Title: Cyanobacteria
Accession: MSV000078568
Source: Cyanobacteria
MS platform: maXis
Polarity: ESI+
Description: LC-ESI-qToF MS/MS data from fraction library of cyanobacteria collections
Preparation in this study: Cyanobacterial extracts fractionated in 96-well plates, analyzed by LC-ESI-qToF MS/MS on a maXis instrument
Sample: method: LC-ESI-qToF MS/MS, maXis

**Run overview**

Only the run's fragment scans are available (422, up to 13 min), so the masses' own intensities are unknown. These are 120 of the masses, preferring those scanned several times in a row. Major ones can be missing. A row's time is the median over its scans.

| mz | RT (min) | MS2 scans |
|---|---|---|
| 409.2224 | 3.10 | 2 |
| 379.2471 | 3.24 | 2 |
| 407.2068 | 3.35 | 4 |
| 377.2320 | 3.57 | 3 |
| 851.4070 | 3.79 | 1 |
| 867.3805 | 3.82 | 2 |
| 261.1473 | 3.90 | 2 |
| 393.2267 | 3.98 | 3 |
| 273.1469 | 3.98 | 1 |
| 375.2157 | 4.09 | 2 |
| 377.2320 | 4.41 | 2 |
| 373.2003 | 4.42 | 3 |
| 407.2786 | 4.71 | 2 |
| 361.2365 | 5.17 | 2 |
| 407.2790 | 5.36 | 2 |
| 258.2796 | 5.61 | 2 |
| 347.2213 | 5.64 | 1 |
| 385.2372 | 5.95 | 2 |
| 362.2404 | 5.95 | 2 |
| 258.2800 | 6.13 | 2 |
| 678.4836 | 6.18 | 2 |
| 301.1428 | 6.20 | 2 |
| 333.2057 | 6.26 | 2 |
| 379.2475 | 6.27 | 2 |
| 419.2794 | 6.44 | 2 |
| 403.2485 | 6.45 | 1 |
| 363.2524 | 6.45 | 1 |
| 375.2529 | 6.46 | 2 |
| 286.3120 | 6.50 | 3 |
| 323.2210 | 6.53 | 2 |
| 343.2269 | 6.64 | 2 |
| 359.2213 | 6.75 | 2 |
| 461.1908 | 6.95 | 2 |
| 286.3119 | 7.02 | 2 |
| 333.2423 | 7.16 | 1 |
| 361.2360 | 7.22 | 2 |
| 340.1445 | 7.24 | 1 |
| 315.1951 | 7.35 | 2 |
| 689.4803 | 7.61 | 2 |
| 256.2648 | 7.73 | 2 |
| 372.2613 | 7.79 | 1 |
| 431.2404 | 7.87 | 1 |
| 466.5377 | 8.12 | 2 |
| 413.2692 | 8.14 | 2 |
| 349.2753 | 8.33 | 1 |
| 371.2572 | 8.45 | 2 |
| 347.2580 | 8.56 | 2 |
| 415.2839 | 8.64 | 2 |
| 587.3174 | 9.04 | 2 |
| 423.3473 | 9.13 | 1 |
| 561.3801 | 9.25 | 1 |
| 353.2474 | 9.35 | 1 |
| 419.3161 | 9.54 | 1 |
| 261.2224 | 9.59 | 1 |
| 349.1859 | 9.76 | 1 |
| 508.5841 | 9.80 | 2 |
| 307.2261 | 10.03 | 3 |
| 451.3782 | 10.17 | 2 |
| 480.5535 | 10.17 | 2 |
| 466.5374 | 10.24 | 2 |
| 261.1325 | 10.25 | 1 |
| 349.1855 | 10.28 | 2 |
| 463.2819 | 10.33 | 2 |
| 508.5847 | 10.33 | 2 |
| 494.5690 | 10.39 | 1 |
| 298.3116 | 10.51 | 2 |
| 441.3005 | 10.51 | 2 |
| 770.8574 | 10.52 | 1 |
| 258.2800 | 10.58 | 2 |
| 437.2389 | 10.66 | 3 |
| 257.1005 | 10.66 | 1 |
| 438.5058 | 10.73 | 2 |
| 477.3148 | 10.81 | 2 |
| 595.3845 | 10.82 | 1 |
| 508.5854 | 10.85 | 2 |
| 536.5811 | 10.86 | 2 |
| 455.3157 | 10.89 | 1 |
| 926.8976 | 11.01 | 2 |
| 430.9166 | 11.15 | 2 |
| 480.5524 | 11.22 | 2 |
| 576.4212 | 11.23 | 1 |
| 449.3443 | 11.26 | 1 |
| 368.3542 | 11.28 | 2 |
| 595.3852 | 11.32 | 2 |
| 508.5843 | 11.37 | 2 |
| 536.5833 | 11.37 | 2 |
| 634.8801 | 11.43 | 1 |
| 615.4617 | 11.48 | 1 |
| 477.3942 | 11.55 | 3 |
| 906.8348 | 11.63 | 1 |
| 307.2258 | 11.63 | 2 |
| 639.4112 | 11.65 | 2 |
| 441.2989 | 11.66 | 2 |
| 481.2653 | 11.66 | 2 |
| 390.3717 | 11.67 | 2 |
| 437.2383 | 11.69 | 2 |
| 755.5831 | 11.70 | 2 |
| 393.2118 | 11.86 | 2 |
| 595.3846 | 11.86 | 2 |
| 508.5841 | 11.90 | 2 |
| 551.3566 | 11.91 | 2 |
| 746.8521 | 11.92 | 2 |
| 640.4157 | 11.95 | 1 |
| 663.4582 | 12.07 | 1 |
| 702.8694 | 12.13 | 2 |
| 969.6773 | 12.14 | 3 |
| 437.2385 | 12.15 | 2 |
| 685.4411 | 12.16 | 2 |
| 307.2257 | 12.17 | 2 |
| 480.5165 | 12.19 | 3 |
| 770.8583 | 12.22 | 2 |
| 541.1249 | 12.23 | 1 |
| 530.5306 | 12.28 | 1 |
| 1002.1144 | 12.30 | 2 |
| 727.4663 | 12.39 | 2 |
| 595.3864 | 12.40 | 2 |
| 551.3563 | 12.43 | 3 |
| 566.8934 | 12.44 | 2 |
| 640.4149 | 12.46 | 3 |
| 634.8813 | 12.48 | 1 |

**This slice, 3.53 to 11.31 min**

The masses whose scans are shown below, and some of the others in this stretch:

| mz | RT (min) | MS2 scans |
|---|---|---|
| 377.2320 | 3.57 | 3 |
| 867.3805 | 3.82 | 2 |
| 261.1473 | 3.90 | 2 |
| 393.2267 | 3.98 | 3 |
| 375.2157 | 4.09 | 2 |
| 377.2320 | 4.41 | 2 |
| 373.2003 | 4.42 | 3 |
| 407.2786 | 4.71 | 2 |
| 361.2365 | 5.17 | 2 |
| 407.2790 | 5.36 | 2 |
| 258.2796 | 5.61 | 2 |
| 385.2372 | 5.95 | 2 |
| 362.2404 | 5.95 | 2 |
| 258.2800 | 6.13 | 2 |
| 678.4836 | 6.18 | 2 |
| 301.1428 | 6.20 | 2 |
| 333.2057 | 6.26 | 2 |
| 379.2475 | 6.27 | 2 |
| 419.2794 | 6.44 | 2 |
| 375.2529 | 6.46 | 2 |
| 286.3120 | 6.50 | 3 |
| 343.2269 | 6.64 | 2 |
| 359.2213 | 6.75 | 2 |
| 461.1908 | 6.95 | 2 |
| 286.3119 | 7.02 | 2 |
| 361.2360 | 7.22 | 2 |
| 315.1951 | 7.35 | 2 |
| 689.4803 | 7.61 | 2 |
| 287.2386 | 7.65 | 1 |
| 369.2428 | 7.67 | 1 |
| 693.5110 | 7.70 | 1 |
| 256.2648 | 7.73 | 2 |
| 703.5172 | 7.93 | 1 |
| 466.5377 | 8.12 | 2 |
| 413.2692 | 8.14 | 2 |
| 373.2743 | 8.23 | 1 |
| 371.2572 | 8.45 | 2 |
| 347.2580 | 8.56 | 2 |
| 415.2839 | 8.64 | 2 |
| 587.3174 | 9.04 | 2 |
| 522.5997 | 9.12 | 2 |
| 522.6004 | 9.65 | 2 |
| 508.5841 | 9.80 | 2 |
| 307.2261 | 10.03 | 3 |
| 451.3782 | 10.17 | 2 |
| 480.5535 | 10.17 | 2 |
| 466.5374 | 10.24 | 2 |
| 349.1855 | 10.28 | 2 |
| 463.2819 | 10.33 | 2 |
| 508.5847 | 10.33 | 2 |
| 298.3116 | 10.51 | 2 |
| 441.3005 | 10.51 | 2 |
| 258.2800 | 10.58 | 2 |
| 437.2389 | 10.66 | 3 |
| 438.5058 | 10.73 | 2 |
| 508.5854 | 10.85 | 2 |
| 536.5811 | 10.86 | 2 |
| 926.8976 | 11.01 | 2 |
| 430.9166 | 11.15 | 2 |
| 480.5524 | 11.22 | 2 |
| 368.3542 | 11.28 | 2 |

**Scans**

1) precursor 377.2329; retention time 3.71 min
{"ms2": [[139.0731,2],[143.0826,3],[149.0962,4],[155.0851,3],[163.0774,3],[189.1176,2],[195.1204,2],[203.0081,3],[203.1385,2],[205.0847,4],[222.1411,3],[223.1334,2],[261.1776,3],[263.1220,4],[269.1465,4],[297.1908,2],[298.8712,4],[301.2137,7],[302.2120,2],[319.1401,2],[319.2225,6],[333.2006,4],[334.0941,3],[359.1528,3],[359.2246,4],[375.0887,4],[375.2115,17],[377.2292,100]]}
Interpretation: Best ion formula, uncertain: C22H33O5+. Another ion of the same compound would help confirm this.

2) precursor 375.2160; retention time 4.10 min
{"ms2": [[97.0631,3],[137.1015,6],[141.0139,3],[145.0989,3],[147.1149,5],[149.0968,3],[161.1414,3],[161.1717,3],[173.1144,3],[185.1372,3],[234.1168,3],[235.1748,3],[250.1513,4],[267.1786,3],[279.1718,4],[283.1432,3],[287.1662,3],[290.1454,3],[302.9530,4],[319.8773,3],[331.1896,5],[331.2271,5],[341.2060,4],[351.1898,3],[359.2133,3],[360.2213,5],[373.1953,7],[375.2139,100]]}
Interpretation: Best ion formula, uncertain: C20H32NaO5+. Another ion of the same compound would help confirm this.

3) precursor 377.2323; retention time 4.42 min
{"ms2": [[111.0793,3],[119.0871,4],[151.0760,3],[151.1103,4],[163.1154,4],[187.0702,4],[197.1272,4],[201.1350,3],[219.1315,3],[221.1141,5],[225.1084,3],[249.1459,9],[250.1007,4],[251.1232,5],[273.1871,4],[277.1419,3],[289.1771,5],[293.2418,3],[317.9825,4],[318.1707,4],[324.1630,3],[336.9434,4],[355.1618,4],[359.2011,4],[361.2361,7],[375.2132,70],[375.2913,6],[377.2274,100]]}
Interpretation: Best ion formula, uncertain: C20H34NaO5+. This scan alone may not settle the call.

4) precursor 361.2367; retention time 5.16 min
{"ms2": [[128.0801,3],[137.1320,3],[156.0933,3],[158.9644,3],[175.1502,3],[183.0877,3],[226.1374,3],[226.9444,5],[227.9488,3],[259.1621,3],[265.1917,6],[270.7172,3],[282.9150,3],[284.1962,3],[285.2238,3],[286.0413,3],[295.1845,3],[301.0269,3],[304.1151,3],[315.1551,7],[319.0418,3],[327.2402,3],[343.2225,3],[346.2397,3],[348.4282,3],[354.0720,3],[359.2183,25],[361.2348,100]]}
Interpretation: Best ion formula, uncertain: C20H34NaO4+. This scan alone may not settle the call.

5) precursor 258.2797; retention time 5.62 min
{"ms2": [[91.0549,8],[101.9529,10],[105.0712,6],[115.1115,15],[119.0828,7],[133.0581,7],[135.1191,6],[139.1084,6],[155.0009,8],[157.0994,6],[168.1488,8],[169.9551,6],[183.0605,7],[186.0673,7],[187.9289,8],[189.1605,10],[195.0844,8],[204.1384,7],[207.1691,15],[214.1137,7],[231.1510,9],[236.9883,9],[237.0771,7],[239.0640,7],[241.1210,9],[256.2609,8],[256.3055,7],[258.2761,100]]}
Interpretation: Best ion formula, uncertain: C16H36NO+. This scan alone may not settle the call.

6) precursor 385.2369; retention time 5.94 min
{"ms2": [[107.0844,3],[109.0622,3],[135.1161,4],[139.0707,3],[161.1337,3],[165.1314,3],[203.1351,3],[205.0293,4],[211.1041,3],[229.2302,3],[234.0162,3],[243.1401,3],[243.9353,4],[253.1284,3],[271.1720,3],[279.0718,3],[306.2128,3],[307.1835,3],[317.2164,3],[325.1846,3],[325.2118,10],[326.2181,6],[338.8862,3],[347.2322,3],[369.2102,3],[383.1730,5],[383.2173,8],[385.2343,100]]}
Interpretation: Best ion formula, uncertain: C22H34NaO4+.

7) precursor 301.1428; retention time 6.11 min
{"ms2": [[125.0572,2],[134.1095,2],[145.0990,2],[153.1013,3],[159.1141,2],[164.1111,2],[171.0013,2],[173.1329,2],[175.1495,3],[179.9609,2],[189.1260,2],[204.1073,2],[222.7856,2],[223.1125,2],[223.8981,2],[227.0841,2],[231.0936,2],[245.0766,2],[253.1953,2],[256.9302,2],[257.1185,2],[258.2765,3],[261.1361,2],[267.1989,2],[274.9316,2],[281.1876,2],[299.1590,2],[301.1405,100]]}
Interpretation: Best ion formula, uncertain: C16H22NaO4+. Another ion of the same compound would help confirm this.

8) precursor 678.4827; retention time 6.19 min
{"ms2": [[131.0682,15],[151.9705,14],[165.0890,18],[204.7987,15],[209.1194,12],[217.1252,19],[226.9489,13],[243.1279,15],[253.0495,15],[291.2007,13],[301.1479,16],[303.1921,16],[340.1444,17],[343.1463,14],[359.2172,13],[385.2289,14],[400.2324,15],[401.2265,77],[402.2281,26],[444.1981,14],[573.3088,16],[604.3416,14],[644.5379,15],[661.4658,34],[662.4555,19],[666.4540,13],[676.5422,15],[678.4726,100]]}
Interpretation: Best ion formula, uncertain: C35H68NO11+. This scan alone may not settle the call.

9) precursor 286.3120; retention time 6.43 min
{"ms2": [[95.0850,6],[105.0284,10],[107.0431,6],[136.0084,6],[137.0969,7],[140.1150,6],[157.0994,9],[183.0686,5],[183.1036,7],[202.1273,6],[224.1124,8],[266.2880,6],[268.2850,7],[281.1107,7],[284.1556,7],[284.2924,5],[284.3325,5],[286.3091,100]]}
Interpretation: Best ion formula, uncertain: C18H40NO+. This scan alone may not settle the call.

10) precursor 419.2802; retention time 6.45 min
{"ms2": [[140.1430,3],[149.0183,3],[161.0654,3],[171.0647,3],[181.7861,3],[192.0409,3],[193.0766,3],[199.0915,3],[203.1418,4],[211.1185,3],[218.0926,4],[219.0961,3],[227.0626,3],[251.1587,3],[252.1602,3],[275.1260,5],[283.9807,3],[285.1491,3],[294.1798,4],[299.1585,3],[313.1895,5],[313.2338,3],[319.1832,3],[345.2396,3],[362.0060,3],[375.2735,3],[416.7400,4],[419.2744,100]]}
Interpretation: Best ion formula, uncertain: C23H40NaO5+. Another ion of the same compound would help confirm this.

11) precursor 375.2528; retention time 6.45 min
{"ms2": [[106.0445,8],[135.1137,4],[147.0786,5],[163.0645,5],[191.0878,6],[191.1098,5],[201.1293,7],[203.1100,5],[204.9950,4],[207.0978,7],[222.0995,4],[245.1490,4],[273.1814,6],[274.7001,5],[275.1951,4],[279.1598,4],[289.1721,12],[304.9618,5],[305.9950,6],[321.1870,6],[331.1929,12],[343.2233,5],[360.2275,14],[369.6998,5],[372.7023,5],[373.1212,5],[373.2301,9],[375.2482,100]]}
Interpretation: Best ion formula, uncertain: C21H36NaO4+. Another ion of the same compound would help confirm this.

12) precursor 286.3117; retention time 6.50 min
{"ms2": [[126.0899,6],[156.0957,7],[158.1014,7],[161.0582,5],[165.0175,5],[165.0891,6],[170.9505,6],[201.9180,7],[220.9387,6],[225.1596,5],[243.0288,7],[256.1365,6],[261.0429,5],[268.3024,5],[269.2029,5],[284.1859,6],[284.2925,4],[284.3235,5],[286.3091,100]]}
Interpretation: Best ion formula, uncertain: C18H40NO+. This scan alone may not settle the call.

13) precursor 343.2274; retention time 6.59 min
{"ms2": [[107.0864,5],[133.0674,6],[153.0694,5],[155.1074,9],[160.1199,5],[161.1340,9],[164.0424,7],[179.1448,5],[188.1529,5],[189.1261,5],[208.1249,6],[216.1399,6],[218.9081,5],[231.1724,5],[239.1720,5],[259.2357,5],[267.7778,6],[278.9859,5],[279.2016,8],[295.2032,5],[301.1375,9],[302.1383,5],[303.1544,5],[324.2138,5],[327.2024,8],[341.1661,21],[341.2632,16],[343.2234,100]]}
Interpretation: Best ion formula, uncertain: C20H32NaO3+. Another ion of the same compound would help confirm this.

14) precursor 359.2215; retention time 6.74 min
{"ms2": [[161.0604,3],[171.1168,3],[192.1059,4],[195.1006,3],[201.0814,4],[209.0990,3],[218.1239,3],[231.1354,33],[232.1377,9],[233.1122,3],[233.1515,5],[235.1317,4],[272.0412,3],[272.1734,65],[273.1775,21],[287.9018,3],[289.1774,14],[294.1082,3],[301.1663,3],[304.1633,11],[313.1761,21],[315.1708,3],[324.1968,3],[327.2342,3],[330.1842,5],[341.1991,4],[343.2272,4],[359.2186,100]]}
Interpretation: Best ion formula, uncertain: C20H32NaO4+. This scan alone may not settle the call.
Assigned peaks:
  161.0604: C10H9O2+
  171.1168: C13H15+
  233.1122: C12H18NaO3+
  313.1761: C18H26NaO3+ (loss of C2H6O)
  359.2186: C20H32NaO4+ (precursor)

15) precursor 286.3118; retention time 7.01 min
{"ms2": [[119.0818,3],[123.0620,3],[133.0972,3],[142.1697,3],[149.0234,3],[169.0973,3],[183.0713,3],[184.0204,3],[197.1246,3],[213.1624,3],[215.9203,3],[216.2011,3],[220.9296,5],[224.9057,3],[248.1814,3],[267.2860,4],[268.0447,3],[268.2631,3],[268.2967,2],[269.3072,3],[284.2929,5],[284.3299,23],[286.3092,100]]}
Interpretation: Composition C18H40NO+; not identified further. This scan alone may not settle the call.

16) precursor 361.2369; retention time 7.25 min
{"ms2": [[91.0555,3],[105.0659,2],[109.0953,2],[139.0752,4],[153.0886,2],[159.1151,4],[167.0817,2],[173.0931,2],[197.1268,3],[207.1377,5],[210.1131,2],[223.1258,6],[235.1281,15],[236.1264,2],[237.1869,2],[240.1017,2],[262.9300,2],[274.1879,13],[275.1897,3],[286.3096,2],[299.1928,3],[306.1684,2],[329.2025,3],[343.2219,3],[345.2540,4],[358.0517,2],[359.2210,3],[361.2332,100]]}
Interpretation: Best ion formula, uncertain: C22H33O4+. This scan alone may not settle the call.

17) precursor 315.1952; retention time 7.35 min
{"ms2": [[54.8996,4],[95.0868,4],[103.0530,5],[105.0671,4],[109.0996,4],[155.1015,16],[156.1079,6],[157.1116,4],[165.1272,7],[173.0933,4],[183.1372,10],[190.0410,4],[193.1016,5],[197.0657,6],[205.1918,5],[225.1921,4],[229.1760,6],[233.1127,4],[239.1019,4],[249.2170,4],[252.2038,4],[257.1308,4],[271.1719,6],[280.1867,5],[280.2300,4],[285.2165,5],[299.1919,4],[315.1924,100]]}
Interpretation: Best ion formula, uncertain: C20H27O3+.

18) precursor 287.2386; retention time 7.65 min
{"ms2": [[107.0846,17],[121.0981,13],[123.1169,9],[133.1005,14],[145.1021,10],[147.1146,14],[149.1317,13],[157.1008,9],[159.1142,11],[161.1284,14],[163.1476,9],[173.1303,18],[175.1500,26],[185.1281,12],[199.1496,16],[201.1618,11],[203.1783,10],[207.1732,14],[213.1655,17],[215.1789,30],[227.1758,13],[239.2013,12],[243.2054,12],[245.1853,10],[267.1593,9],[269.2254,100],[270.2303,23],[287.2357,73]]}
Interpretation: Composition C20H31O+; not identified further.
Assigned peaks:
  107.0846: C8H11+
  123.1169: C9H15+
  133.1005: C10H13+
  145.1021: C11H13+
  149.1317: C11H17+
  157.1008: C12H13+
  163.1476: C12H19+
  175.1500: C13H19+
  199.1496: C15H19+ (loss of C5H12O)
  201.1618: C15H21+ (loss of C5H10O)
  203.1783: C15H23+ (loss of C5H8O)
  207.1732: C14H23O+ (loss of C6H8)
  213.1655: C16H21+ (loss of C4H10O)
  215.1789: C16H23+ (loss of C4H8O)
  269.2254: C20H29+ (loss of H2O)
  287.2357: C20H31O+ (precursor)

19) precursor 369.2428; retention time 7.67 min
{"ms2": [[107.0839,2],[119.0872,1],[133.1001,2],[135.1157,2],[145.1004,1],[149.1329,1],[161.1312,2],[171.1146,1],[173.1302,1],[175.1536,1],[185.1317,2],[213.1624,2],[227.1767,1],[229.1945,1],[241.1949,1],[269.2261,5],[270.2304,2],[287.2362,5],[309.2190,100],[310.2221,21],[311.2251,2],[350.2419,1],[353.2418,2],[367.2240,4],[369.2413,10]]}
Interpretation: Likely formula C22H34O3 ([M+Na]+, ion C22H34NaO3+). Likely class: Prenol lipids.
Assigned peaks:
  309.2190: C20H30NaO+ (loss of C2H4O2)
  369.2413: C22H34NaO3+ (precursor)

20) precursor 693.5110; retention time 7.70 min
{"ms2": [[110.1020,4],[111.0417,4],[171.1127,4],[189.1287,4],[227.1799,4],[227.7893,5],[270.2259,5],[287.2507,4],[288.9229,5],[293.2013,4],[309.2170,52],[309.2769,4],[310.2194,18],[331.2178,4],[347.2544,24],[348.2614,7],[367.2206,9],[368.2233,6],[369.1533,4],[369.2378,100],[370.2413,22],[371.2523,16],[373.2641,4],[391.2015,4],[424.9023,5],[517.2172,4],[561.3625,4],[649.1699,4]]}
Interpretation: Elutes with scan 19, and the two masses fit one molecule, C22H34O3, as [M+Na]+ there and [2M+H]+ here. That would make the ion C44H69O6+.
Assigned peaks:
  227.1799: C17H23+
  309.2769: C20H37O2+
  347.2544: C22H35O3+
  369.2378: C24H33O3+

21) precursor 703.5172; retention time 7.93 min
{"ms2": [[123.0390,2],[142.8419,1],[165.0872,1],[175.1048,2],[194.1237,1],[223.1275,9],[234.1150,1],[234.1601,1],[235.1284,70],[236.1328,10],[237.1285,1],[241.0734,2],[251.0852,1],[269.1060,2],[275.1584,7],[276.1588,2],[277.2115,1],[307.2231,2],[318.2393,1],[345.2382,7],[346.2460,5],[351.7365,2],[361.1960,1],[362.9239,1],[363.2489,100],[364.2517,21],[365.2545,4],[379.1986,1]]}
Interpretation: Best ion formula, uncertain: C40H72NaO8+. Another ion of the same compound would help confirm this.
Assigned peaks:
  235.1284: C12H20NaO3+
  275.1584: C15H24NaO3+

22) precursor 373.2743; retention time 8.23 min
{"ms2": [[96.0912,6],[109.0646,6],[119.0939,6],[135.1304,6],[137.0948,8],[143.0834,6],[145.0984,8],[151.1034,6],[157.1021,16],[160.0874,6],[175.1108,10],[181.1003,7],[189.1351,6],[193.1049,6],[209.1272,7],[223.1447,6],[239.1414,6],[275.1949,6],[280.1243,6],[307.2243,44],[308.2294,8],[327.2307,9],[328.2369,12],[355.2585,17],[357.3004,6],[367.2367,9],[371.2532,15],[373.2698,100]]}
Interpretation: Best ion formula, uncertain: C24H37O3+.

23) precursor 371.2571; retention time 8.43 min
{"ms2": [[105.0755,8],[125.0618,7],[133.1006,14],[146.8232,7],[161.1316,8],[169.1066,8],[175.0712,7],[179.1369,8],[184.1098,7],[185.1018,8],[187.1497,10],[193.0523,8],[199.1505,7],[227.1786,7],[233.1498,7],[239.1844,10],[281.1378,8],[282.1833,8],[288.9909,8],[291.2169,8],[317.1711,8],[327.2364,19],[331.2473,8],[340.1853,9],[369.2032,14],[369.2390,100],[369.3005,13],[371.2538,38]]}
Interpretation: Best ion formula, uncertain: C22H36NaO3+. Another ion of the same compound would help confirm this.

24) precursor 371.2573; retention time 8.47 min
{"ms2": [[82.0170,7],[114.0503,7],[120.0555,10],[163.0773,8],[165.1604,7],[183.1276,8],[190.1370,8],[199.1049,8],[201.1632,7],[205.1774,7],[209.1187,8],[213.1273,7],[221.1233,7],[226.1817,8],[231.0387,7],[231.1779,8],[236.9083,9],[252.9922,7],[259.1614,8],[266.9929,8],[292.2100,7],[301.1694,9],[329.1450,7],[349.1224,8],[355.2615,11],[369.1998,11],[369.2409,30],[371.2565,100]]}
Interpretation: Best ion formula, uncertain: C22H36NaO3+. Another ion of the same compound would help confirm this.

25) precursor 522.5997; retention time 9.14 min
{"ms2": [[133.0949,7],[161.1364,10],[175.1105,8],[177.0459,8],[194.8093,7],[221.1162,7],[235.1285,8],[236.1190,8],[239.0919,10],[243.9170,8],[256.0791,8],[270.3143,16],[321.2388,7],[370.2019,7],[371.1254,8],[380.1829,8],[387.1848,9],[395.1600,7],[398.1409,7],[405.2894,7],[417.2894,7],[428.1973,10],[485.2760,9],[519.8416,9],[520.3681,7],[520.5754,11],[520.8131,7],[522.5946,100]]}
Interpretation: Best ion formula, uncertain: C36H76N+. This scan alone may not settle the call.

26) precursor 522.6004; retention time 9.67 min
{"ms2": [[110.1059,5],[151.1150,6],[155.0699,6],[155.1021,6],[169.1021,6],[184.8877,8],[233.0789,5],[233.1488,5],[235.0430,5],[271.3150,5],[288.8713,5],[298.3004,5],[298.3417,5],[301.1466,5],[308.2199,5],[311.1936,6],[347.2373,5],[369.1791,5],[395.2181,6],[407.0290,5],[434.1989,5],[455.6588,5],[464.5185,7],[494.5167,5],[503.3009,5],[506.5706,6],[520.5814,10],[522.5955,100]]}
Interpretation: Best ion formula, uncertain: C36H76N+. This scan alone may not settle the call.

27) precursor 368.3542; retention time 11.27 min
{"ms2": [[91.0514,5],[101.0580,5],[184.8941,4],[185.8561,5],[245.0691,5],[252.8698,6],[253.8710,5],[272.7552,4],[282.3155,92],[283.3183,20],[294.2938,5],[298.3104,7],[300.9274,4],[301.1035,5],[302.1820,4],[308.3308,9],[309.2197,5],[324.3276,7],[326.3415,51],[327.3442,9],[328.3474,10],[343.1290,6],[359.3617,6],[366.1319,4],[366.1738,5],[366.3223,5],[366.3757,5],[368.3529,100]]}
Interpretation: Composition C23H46NO2+; not identified further.
Assigned peaks:
  101.0580: C5H9O2+
  282.3155: C19H40N+ (loss of C4H6O2)
  298.3104: C19H40NO+ (loss of C4H6O)
  308.3308: C21H42N+ (loss of C2H4O2)
  324.3276: C21H42NO+ (loss of C2H4O)
  326.3415: C21H44NO+ (loss of C2H2O)
  368.3529: C23H46NO2+ (precursor)

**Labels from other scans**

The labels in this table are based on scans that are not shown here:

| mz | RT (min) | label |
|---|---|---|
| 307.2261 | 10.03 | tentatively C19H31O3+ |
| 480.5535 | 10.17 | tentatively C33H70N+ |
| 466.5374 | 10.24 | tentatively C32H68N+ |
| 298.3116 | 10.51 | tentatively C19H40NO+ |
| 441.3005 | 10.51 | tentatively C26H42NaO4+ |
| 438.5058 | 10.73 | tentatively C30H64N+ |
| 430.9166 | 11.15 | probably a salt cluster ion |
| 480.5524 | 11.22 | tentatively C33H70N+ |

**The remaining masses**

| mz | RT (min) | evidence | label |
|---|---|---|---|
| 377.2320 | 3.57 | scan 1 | tentatively C22H33O5+ |
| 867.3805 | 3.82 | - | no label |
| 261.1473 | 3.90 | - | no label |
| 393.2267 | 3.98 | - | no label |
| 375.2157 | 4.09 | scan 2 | tentatively C20H32NaO5+ |
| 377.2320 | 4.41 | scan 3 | tentatively C20H34NaO5+ |
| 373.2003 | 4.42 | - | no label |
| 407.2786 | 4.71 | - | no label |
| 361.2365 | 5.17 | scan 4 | tentatively C20H34NaO4+ |
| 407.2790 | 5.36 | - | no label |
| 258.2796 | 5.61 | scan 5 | tentatively C16H36NO+ |
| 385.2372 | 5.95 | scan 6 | tentatively C22H34NaO4+ |
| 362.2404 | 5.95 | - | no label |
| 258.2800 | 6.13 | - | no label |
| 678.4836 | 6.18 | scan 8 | tentatively C35H68NO11+ |
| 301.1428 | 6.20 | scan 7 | tentatively C16H22NaO4+ |
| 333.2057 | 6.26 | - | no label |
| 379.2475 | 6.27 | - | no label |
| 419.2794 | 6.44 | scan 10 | tentatively C23H40NaO5+ |
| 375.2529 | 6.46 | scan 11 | tentatively C21H36NaO4+ |
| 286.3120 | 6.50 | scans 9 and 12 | tentatively C18H40NO+ |
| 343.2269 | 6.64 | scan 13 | tentatively C20H32NaO3+ |
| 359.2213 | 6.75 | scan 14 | tentatively C20H32NaO4+ |
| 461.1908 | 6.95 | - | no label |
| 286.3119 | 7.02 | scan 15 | probably C18H40NO+ |
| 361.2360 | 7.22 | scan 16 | tentatively C22H33O4+ |
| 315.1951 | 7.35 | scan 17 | tentatively C20H27O3+ |
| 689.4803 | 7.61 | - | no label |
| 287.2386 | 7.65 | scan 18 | C20H31O+ |
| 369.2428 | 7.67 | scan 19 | probably C22H34O3 [M+Na]+ |
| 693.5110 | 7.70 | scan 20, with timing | probably [2M+H]+ of the molecule that gives 369.2428 (C22H34O3) |
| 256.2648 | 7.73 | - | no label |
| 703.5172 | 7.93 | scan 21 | tentatively C40H72NaO8+ |
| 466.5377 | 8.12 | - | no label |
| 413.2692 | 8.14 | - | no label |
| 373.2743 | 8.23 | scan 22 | tentatively C24H37O3+ |
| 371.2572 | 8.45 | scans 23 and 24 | tentatively C22H36NaO3+ |
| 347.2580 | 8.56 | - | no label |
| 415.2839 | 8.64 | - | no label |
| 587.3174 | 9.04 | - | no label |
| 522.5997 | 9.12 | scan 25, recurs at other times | tentatively C36H76N+ (perhaps background, or a peak's tail) |
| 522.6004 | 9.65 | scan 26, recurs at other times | tentatively C36H76N+ (perhaps background, or a peak's tail) |
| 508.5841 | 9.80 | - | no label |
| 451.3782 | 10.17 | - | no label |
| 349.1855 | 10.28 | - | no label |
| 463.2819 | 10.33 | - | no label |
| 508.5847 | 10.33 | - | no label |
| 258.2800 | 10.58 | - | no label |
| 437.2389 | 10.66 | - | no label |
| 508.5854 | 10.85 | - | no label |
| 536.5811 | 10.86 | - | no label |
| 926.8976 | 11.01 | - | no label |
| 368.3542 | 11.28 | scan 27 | C23H46NO2+ |

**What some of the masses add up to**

- At 7.67 min, 2 masses probably come from one molecule, C22H34O3: 369.2428 [M+Na]+ and 693.5110 [2M+H]+.